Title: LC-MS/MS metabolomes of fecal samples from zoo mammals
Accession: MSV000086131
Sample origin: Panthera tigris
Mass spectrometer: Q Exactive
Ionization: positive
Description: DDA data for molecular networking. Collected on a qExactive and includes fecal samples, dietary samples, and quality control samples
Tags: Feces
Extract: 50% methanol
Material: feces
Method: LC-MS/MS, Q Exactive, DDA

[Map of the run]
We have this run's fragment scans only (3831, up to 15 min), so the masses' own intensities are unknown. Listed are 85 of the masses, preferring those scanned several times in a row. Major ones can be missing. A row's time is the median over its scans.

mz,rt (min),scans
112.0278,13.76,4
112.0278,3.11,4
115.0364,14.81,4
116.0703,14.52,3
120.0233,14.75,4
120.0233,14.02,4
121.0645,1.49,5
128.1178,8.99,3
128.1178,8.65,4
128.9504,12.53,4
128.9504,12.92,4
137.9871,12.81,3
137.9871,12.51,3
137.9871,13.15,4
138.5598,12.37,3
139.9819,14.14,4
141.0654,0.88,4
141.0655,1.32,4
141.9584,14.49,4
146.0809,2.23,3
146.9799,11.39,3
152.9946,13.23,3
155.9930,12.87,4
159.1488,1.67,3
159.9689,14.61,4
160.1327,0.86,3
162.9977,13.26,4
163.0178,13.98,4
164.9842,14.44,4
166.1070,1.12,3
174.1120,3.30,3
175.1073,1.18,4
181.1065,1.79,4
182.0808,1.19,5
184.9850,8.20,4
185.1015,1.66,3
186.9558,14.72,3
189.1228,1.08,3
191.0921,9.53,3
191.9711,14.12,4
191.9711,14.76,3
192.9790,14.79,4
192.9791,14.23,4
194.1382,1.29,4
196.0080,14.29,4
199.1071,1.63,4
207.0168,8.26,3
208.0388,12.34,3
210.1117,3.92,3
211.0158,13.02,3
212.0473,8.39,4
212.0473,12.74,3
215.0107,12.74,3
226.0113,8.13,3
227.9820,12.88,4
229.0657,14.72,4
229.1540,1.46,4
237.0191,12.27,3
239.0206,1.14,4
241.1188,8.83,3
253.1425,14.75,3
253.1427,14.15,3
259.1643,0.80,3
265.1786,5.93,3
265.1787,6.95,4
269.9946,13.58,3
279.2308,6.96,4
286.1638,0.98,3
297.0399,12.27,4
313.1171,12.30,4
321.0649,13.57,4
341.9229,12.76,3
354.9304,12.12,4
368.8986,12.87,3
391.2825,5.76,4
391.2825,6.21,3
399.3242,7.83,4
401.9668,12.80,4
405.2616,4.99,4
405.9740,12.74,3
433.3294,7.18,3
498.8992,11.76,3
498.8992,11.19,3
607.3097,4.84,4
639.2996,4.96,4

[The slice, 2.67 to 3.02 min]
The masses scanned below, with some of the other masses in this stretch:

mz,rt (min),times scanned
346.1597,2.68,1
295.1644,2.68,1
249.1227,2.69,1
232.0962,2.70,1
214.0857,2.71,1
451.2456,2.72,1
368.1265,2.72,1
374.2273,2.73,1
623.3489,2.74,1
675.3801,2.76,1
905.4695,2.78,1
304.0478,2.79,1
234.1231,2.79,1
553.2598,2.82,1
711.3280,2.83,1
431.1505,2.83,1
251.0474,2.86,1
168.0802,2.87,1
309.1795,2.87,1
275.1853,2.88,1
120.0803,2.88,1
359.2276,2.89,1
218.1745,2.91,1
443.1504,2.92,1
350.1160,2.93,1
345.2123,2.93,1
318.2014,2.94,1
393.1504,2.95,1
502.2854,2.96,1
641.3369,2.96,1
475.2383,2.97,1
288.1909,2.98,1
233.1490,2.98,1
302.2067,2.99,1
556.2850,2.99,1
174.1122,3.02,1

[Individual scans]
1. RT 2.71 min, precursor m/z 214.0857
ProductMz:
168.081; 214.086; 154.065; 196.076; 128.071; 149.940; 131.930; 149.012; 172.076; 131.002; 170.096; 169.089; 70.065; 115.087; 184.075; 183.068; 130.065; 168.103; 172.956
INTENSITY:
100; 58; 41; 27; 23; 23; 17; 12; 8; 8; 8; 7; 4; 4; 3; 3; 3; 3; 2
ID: The ion is C13H12NO2+.
Peaks:
  m/z 154.065 C11H8N+ (loss of C2H4O2)
  m/z 168.081 C12H10N+ (loss of CH2O2)
  m/z 170.096 C12H12N+ (loss of CO2)
  m/z 172.076 C11H10NO+ (loss of C2H2O)
  m/z 196.076 C13H10NO+ (loss of H2O)
  m/z 214.086 C13H12NO2+ (precursor)

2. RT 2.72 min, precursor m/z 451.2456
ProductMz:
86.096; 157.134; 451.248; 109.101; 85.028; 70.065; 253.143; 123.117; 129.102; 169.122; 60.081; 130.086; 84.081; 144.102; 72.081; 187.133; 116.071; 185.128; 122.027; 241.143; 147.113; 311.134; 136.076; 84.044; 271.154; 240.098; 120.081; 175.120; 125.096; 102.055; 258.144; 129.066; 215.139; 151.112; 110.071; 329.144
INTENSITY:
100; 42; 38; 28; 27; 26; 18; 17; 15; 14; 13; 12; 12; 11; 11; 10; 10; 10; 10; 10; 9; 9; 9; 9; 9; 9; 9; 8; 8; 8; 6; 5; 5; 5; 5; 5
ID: Small ions: 169.122 C10H17O2+, 157.134 C8H17N2O+, 147.113 C6H15N2O2+, 144.102 C7H14NO2+, 136.076 C8H10NO+, 130.086 C6H12NO2+, 129.102 C6H13N2O+, 129.066 C5H9N2O2+, 125.096 C8H13O+, 123.117 C9H15+, 120.081 C8H10N+, 116.071 C5H10NO2+, 109.101 C8H13+, 102.055 C4H8NO2+, 86.096 C5H12N+, 85.028 C4H5O2+, 84.081 C5H10N+, 84.044 C4H6NO+, 72.081 C4H10N+, 70.065 C4H8N+, 60.081 C3H10N+. Commonly read as 86.096 (leucine or isoleucine immonium), 85.028 (the acylcarnitine marker), 70.065 (proline immonium), though other structures fit. Ranked ion formulas (unconfirmed): C20H39N2O7S+, score 0.13.

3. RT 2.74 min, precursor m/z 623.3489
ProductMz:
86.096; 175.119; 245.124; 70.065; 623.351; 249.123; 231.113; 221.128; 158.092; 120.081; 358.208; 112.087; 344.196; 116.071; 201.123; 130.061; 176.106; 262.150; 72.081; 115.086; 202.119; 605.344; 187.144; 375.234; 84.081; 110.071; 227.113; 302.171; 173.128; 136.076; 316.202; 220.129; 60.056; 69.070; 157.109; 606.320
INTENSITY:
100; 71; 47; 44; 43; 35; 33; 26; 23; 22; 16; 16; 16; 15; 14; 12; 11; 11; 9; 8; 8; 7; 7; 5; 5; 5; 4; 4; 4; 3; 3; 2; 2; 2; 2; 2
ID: Ion C28H47N8O8+, likely [M+H]+ of C28H46N8O8; structure open.
Ranked candidates for C28H46N8O8 [M+H]+:
  0.15 CCC(C)C(NC(=O)C(NC(=O)C(N)Cc1ccccc1)C(C)O)C(=O)NC(CO)C(=O)NC(CCCN=C(N)N)C(=O)O
  0.85 something else
Peaks:
  m/z 70.065 C4H8N+
  m/z 72.081 C4H10N+
  m/z 84.081 C5H10N+
  m/z 86.096 C5H12N+
  m/z 110.071 C5H8N3+
  m/z 112.087 C5H10N3+
  m/z 115.086 C5H11N2O+
  m/z 116.071 C5H10NO2+
  m/z 120.081 C8H10N+
  m/z 130.061 C4H8N3O2+
  m/z 158.092 C6H12N3O2+
  m/z 175.119 C6H15N4O2+
  m/z 176.106 C11H14NO+
  m/z 187.144 C9H19N2O2+
  m/z 201.123 C9H17N2O3+
  m/z 202.119 C8H16N3O3+
  m/z 221.128 C12H17N2O2+
  m/z 231.113 C13H15N2O2+
  m/z 245.124 C9H17N4O4+
  m/z 249.123 C13H17N2O3+
  m/z 262.150 C9H20N5O4+
  m/z 344.196 C19H26N3O3+
  m/z 358.208 C15H28N5O5+
  m/z 375.234 C15H31N6O5+
  m/z 623.351 C28H47N8O8+ (precursor)

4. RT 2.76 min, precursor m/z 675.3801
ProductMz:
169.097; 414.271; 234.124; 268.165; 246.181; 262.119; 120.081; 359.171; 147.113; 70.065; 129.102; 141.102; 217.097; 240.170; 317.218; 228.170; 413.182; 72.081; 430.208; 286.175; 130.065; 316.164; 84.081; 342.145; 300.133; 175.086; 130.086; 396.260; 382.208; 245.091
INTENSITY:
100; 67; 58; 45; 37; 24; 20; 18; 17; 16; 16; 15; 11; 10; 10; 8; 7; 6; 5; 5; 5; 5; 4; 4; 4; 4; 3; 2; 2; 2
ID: Ion C32H51N8O8+, likely [M+H]+ of C32H50N8O8; structure open. Likely class: Carboxylic acids and derivatives.
Ranked candidates for C32H50N8O8 [M+H]+:
  0.22 CC(NC(=O)C1CCCN1C(=O)C(Cc1ccccc1)NC(=O)C(N)CC(N)=O)C(=O)NC(C(=O)NC(CCCCN)C(=O)O)C(C)C (in silico)
  0.78 something else
Peaks:
  m/z 70.065 C4H8N+
  m/z 72.081 C4H10N+
  m/z 120.081 C8H10N+
  m/z 129.102 C6H13N2O+
  m/z 130.065 C9H8N+
  m/z 141.102 C7H13N2O+
  m/z 147.113 C6H15N2O2+
  m/z 169.097 C8H13N2O2+
  m/z 217.097 C12H13N2O2+
  m/z 228.170 C11H22N3O2+
  m/z 234.124 C12H16N3O2+
  m/z 240.170 C12H22N3O2+
  m/z 246.181 C11H24N3O3+
  m/z 262.119 C13H16N3O3+
  m/z 268.165 C13H22N3O3+
  m/z 286.175 C13H24N3O4+
  m/z 317.218 C14H29N4O4+
  m/z 413.182 C21H25N4O5+
  m/z 414.271 C19H36N5O5+
  m/z 430.208 C21H28N5O5+

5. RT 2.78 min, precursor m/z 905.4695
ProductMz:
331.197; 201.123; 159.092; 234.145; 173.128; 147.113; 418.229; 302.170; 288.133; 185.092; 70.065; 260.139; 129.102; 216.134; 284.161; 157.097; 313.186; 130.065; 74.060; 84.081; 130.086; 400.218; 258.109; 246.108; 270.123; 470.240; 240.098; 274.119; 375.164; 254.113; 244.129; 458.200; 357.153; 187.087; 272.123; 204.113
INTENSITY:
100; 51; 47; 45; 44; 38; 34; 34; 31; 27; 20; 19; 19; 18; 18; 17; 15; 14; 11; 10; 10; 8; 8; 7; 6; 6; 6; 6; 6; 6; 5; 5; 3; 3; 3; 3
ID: Small ions: 173.128 C8H17N2O2+, 159.092 C10H11N2+, 157.097 C7H13N2O2+, 147.113 C6H15N2O2+, 130.086 C6H12NO2+, 130.065 C9H8N+, 129.102 C6H13N2O+, 84.081 C5H10N+, 74.060 C3H8NO+, 70.065 C4H8N+. Commonly read as 159.092 (tryptophan immonium), 70.065 (proline immonium), though other structures fit.

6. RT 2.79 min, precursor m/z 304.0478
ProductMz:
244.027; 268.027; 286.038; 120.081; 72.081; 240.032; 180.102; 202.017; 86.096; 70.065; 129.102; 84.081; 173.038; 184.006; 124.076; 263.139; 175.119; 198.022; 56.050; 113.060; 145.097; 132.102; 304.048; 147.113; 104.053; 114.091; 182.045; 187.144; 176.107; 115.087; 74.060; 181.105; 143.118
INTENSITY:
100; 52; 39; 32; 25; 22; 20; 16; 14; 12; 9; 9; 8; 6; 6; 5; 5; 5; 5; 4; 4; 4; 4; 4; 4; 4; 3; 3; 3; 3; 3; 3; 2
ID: Best ion formula, uncertain: C11H14NO7S+. This scan alone may not settle the call.
Peaks:
  m/z 56.050 C3H6N+
  m/z 70.065 C4H8N+
  m/z 72.081 C4H10N+
  m/z 84.081 C5H10N+
  m/z 113.060 C6H9O2+ (loss of C5H5NO5S)
  m/z 120.081 C8H10N+ (loss of C3H4O7S)
  m/z 124.076 C7H10NO+ (loss of C4H4O6S)
  m/z 180.102 C10H14NO2+ (loss of CO5S)
  m/z 184.006 C7H6NO3S+ (loss of C4H8O4)
  m/z 198.022 C8H8NO3S+ (loss of C3H6O4)
  m/z 202.017 C7H8NO4S+ (loss of C4H6O3)
  m/z 240.032 C10H10NO4S+ (loss of CH2O2 + H2O)
  m/z 244.027 C9H10NO5S+ (loss of C2H4O2)
  m/z 268.027 C11H10NO5S+ (loss of 2 H2O)
  m/z 286.038 C11H12NO6S+ (loss of H2O)
  m/z 304.048 C11H14NO7S+ (precursor)

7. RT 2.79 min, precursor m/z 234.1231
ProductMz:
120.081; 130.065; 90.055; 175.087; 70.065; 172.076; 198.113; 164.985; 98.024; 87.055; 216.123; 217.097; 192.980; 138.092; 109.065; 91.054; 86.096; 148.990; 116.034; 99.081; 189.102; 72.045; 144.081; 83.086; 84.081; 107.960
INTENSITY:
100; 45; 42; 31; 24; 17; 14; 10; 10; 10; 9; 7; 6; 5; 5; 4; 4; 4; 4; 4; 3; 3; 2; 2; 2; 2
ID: Best ion formula, uncertain: C12H16N3O2+.
Peaks:
  m/z 70.065 C4H8N+ (loss of C8H8N2O2)
  m/z 86.096 C5H12N+ (loss of C7H4N2O2)
  m/z 87.055 C3H7N2O+ (loss of C9H9NO)
  m/z 90.055 C3H8NO2+ (loss of C9H8N2)
  m/z 91.054 C7H7+ (loss of C5H9N3O2)
  m/z 98.024 C4H4NO2+ (loss of C8H12N2)
  m/z 109.065 C7H9O+ (loss of C5H7N3O)
  m/z 120.081 C8H10N+ (loss of C4H6N2O2)
  m/z 130.065 C9H8N+ (loss of C3H8N2O2)
  m/z 138.092 C8H12NO+ (loss of C4H4N2O)
  m/z 172.076 C11H10NO+ (loss of CH6N2O)
  m/z 175.087 C10H11N2O+ (loss of C2H5NO)
  m/z 217.097 C12H13N2O2+ (loss of NH3)

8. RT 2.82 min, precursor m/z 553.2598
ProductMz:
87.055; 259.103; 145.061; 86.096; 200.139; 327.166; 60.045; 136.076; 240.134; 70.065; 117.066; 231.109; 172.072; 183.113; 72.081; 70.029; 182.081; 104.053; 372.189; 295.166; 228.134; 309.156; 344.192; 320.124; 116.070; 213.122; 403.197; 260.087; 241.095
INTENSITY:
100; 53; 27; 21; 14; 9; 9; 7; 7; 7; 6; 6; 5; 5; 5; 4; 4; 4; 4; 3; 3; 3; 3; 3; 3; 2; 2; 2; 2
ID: Ion C24H37N6O9+, likely [M+H]+ of C24H36N6O9; structure open. Likely class: Polypeptides.
Ranked candidates for C24H36N6O9 [M+H]+:
  0.16 CC(C)CC(NC(=O)C(CC(N)=O)NC(=O)CNC(=O)C(N)CO)C(=O)NC(Cc1ccc(O)cc1)C(=O)O (in silico)
  0.84 something else
Peaks:
  m/z 60.045 C2H6NO+
  m/z 70.029 C3H4NO+
  m/z 70.065 C4H8N+
  m/z 72.081 C4H10N+
  m/z 86.096 C5H12N+
  m/z 87.055 C3H7N2O+
  m/z 117.066 C4H9N2O2+
  m/z 136.076 C8H10NO+
  m/z 145.061 C5H9N2O3+
  m/z 172.072 C6H10N3O3+
  m/z 182.081 C9H12NO3+
  m/z 183.113 C9H15N2O2+
  m/z 200.139 C9H18N3O2+
  m/z 231.109 C8H15N4O4+
  m/z 240.134 C11H18N3O3+
  m/z 259.103 C9H15N4O5+
  m/z 327.166 C14H23N4O5+

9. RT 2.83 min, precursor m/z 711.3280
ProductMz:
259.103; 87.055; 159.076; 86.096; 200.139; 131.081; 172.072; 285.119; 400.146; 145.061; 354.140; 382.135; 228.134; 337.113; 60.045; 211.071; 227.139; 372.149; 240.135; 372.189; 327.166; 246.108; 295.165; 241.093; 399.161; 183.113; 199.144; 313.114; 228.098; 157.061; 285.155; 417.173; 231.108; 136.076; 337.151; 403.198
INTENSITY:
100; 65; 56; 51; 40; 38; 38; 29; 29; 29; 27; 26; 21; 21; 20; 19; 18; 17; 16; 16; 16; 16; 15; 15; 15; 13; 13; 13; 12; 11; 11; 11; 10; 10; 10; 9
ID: Small ions: 172.072 C6H10N3O3+, 159.076 C6H11N2O3+, 157.061 C6H9N2O3+, 145.061 C5H9N2O3+, 136.076 C8H10NO+, 131.081 C5H11N2O2+, 87.055 C3H7N2O+, 86.096 C5H12N+, 60.045 C2H6NO+. Commonly read as 86.096 (leucine or isoleucine immonium), though other structures fit.

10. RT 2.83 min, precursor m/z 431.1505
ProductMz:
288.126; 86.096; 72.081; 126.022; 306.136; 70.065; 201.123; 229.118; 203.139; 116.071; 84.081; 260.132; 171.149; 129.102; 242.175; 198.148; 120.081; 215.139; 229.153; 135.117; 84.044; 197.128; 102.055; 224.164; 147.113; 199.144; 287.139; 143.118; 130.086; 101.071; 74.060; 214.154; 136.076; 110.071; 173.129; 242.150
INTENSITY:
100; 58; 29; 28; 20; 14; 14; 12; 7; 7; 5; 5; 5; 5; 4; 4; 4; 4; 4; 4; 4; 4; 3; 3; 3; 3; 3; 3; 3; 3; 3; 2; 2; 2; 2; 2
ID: Small ions: 116.071 C5H10NO2+, 86.096 C5H12N+, 84.081 C5H10N+, 72.081 C4H10N+, 70.065 C4H8N+. Commonly read as 86.096 (leucine or isoleucine immonium), though other structures fit.

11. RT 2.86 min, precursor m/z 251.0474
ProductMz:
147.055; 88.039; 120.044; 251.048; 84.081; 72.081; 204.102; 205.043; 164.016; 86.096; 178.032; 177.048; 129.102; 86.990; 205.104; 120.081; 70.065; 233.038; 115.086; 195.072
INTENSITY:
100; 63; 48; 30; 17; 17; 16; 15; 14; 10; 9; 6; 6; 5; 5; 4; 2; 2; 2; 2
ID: Ion C11H11N2O3S+, likely [M+H]+ of C11H10N2O3S; structure open.
Ranked candidates for C11H10N2O3S [M+H]+:
  0.26 O=C(O)C1CSC2(N1)C(=O)Nc1ccccc12
  0.09 O=C(O)C1CSC2Nc3ccccc3C(=O)N21 (in silico)
  0.65 something else
Peaks:
  m/z 86.990 C3H3OS+ (loss of C8H8N2O2)
  m/z 88.039 C3H6NO2+ (loss of C8H5NOS)
  m/z 120.044 C7H6NO+ (loss of C4H5NO2S)
  m/z 147.055 C8H7N2O+ (loss of C3H4O2S)
  m/z 164.016 C8H6NOS+ (loss of C3H5NO2)
  m/z 177.048 C9H9N2S+ (loss of C2H2O3)
  m/z 178.032 C9H8NOS+ (loss of C2H3NO2)
  m/z 205.043 C10H9N2OS+ (loss of CH2O2)
  m/z 251.048 C11H11N2O3S+ (precursor)

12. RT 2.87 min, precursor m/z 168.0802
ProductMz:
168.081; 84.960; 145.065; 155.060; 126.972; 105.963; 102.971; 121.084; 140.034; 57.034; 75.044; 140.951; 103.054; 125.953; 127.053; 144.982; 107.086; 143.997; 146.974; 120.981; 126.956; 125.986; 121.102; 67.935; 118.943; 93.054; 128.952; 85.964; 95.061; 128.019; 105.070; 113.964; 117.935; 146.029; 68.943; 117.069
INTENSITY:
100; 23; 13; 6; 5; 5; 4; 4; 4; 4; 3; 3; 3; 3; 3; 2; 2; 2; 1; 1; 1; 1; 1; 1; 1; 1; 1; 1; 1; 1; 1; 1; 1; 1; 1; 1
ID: Small ions: 103.054 C8H7+, 75.044 C3H7O2+.

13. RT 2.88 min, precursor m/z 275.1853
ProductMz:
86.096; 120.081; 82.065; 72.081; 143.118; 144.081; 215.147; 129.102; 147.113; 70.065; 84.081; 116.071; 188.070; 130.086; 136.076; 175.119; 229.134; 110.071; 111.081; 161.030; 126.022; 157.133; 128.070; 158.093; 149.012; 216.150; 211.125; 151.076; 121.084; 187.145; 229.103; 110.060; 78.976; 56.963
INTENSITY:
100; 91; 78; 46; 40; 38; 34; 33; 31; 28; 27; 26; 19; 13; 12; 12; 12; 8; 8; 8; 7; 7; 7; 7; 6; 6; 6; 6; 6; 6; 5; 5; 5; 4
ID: Small ions: 144.081 C10H10N+, 143.118 C7H15N2O+, 136.076 C8H10NO+, 129.102 C6H13N2O+, 120.081 C8H10N+, 111.081 C7H11O+, 110.071 C5H8N3+, 110.060 C6H8NO+, 86.096 C5H12N+, 84.081 C5H10N+, 82.065 C5H8N+, 72.081 C4H10N+, 70.065 C4H8N+. Commonly read as 120.081 (phenylalanine immonium), 86.096 (leucine or isoleucine immonium), 84.081 (lysine or pipecolate immonium), though other structures fit. Ranked ion formulas (unconfirmed): C15H23N4O+, score 0.28.

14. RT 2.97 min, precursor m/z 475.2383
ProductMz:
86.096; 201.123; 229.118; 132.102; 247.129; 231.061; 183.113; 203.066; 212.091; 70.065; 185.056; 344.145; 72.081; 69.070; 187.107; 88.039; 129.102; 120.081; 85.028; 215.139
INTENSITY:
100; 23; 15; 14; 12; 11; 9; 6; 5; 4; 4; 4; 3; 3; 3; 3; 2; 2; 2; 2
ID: Ion C20H35N4O9+, likely [M+H]+ of C20H34N4O9; structure open. Likely class: Polypeptides.
Peaks:
  m/z 70.065 C4H8N+
  m/z 86.096 C5H12N+
  m/z 132.102 C6H14NO2+
  m/z 183.113 C9H15N2O2+
  m/z 185.056 C7H9N2O4+
  m/z 201.123 C9H17N2O3+
  m/z 203.066 C7H11N2O5+
  m/z 212.091 C10H14NO4+
  m/z 229.118 C10H17N2O4+
  m/z 231.061 C8H11N2O6+
  m/z 247.129 C10H19N2O5+
  m/z 344.145 C14H22N3O7+ (loss of C6H13NO2)

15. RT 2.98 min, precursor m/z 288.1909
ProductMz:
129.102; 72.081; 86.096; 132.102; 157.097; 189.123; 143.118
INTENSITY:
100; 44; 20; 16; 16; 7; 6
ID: Ion C13H26N3O4+, likely [M+H]+ of C13H25N3O4; structure open. Likely class: Carboxylic acids and derivatives.
Ranked candidates for C13H25N3O4 [M+H]+:
  0.32 Gly-Val-Leu, CC(C)CC(NC(=O)C(NC(=O)CN)C(C)C)C(=O)O
  0.07 Gly-Val-Ile, CCC(C)C(NC(=O)C(NC(=O)CN)C(C)C)C(=O)O
  0.61 something else
Peaks:
  m/z 72.081 C4H10N+
  m/z 86.096 C5H12N+
  m/z 129.102 C6H13N2O+ (loss of C7H13NO3)
  m/z 132.102 C6H14NO2+ (loss of C7H12N2O2)
  m/z 143.118 C7H15N2O+ (loss of C6H11NO3)
  m/z 157.097 C7H13N2O2+ (loss of C6H13NO2)
  m/z 189.123 C8H17N2O3+ (loss of C5H9NO)

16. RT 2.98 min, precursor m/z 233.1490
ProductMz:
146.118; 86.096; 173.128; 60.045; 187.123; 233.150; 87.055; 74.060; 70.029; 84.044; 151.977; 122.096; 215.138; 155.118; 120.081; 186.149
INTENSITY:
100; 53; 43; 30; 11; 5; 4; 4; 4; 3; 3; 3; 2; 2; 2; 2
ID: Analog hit: Ser-Ile | CCC(C)C(NC(=O)C(N)CO)C(=O)O | [M+H]+ | delta +14.0157 | +CH2. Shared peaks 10, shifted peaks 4. Ion C10H21N2O4+, neutral C10H20N2O4. Reads as one more CH2 (methylated form or homolog). The scaffold is a hypothesis.
Peaks:
  m/z 60.045 C2H6NO+ (loss of C8H15NO3)
  m/z 74.060 C3H8NO+ (loss of C7H13NO3)
  m/z 84.044 C4H6NO+ (loss of C6H15NO3)
  m/z 86.096 C5H12N+ (loss of C5H9NO4)
  m/z 87.055 C3H7N2O+ (loss of C7H14O3)
  m/z 146.118 C7H16NO2+ (loss of C3H5NO2)
  m/z 155.118 C8H15N2O+ (loss of C2H6O3)
  m/z 173.128 C8H17N2O2+ (loss of C2H4O2)
  m/z 215.138 C10H19N2O3+ (loss of H2O)
  m/z 233.150 C10H21N2O4+ (precursor)

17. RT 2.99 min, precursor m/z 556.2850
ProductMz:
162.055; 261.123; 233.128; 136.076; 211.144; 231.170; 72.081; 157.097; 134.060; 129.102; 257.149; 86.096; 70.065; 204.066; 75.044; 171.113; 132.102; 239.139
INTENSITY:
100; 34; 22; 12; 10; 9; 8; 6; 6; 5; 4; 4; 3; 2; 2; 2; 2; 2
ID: Small ions: 157.097 C7H13N2O2+, 136.076 C8H10NO+, 129.102 C6H13N2O+, 72.081 C4H10N+.

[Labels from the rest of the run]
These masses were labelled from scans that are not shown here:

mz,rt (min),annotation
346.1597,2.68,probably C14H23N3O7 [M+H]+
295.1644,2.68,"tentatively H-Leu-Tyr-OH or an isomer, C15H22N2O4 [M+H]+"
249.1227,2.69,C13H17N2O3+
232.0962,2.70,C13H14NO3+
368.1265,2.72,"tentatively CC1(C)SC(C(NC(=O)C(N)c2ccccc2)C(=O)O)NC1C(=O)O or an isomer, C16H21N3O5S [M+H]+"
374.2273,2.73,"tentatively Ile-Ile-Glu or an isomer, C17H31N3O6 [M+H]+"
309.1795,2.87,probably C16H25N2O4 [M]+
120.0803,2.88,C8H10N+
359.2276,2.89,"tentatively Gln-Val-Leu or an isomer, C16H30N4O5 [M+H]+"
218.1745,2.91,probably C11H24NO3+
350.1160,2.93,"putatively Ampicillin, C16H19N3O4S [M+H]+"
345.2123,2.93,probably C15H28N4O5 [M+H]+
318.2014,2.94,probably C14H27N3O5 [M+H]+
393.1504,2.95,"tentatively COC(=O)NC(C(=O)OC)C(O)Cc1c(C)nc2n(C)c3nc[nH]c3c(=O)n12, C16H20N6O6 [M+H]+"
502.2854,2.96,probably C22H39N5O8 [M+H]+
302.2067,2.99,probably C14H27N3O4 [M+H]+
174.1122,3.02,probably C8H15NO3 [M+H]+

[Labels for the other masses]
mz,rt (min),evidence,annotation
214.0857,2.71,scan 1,C13H12NO2+
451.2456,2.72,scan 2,unknown
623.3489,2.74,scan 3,probably C28H46N8O8 [M+H]+
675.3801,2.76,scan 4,probably C32H50N8O8 [M+H]+
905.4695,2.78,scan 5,unknown
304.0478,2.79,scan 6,tentatively C11H14NO7S+
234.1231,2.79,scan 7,tentatively C12H16N3O2+
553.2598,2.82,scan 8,probably C24H36N6O9 [M+H]+
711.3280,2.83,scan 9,unknown
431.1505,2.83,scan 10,unknown
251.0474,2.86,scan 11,probably C11H10N2O3S [M+H]+
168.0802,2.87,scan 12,unknown
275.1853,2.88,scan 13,unknown
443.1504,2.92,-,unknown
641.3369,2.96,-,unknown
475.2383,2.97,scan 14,probably C20H34N4O9 [M+H]+
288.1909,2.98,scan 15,probably C13H25N3O4 [M+H]+
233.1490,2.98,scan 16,probably C10H20N2O4 [M+H]+
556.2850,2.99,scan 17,unknown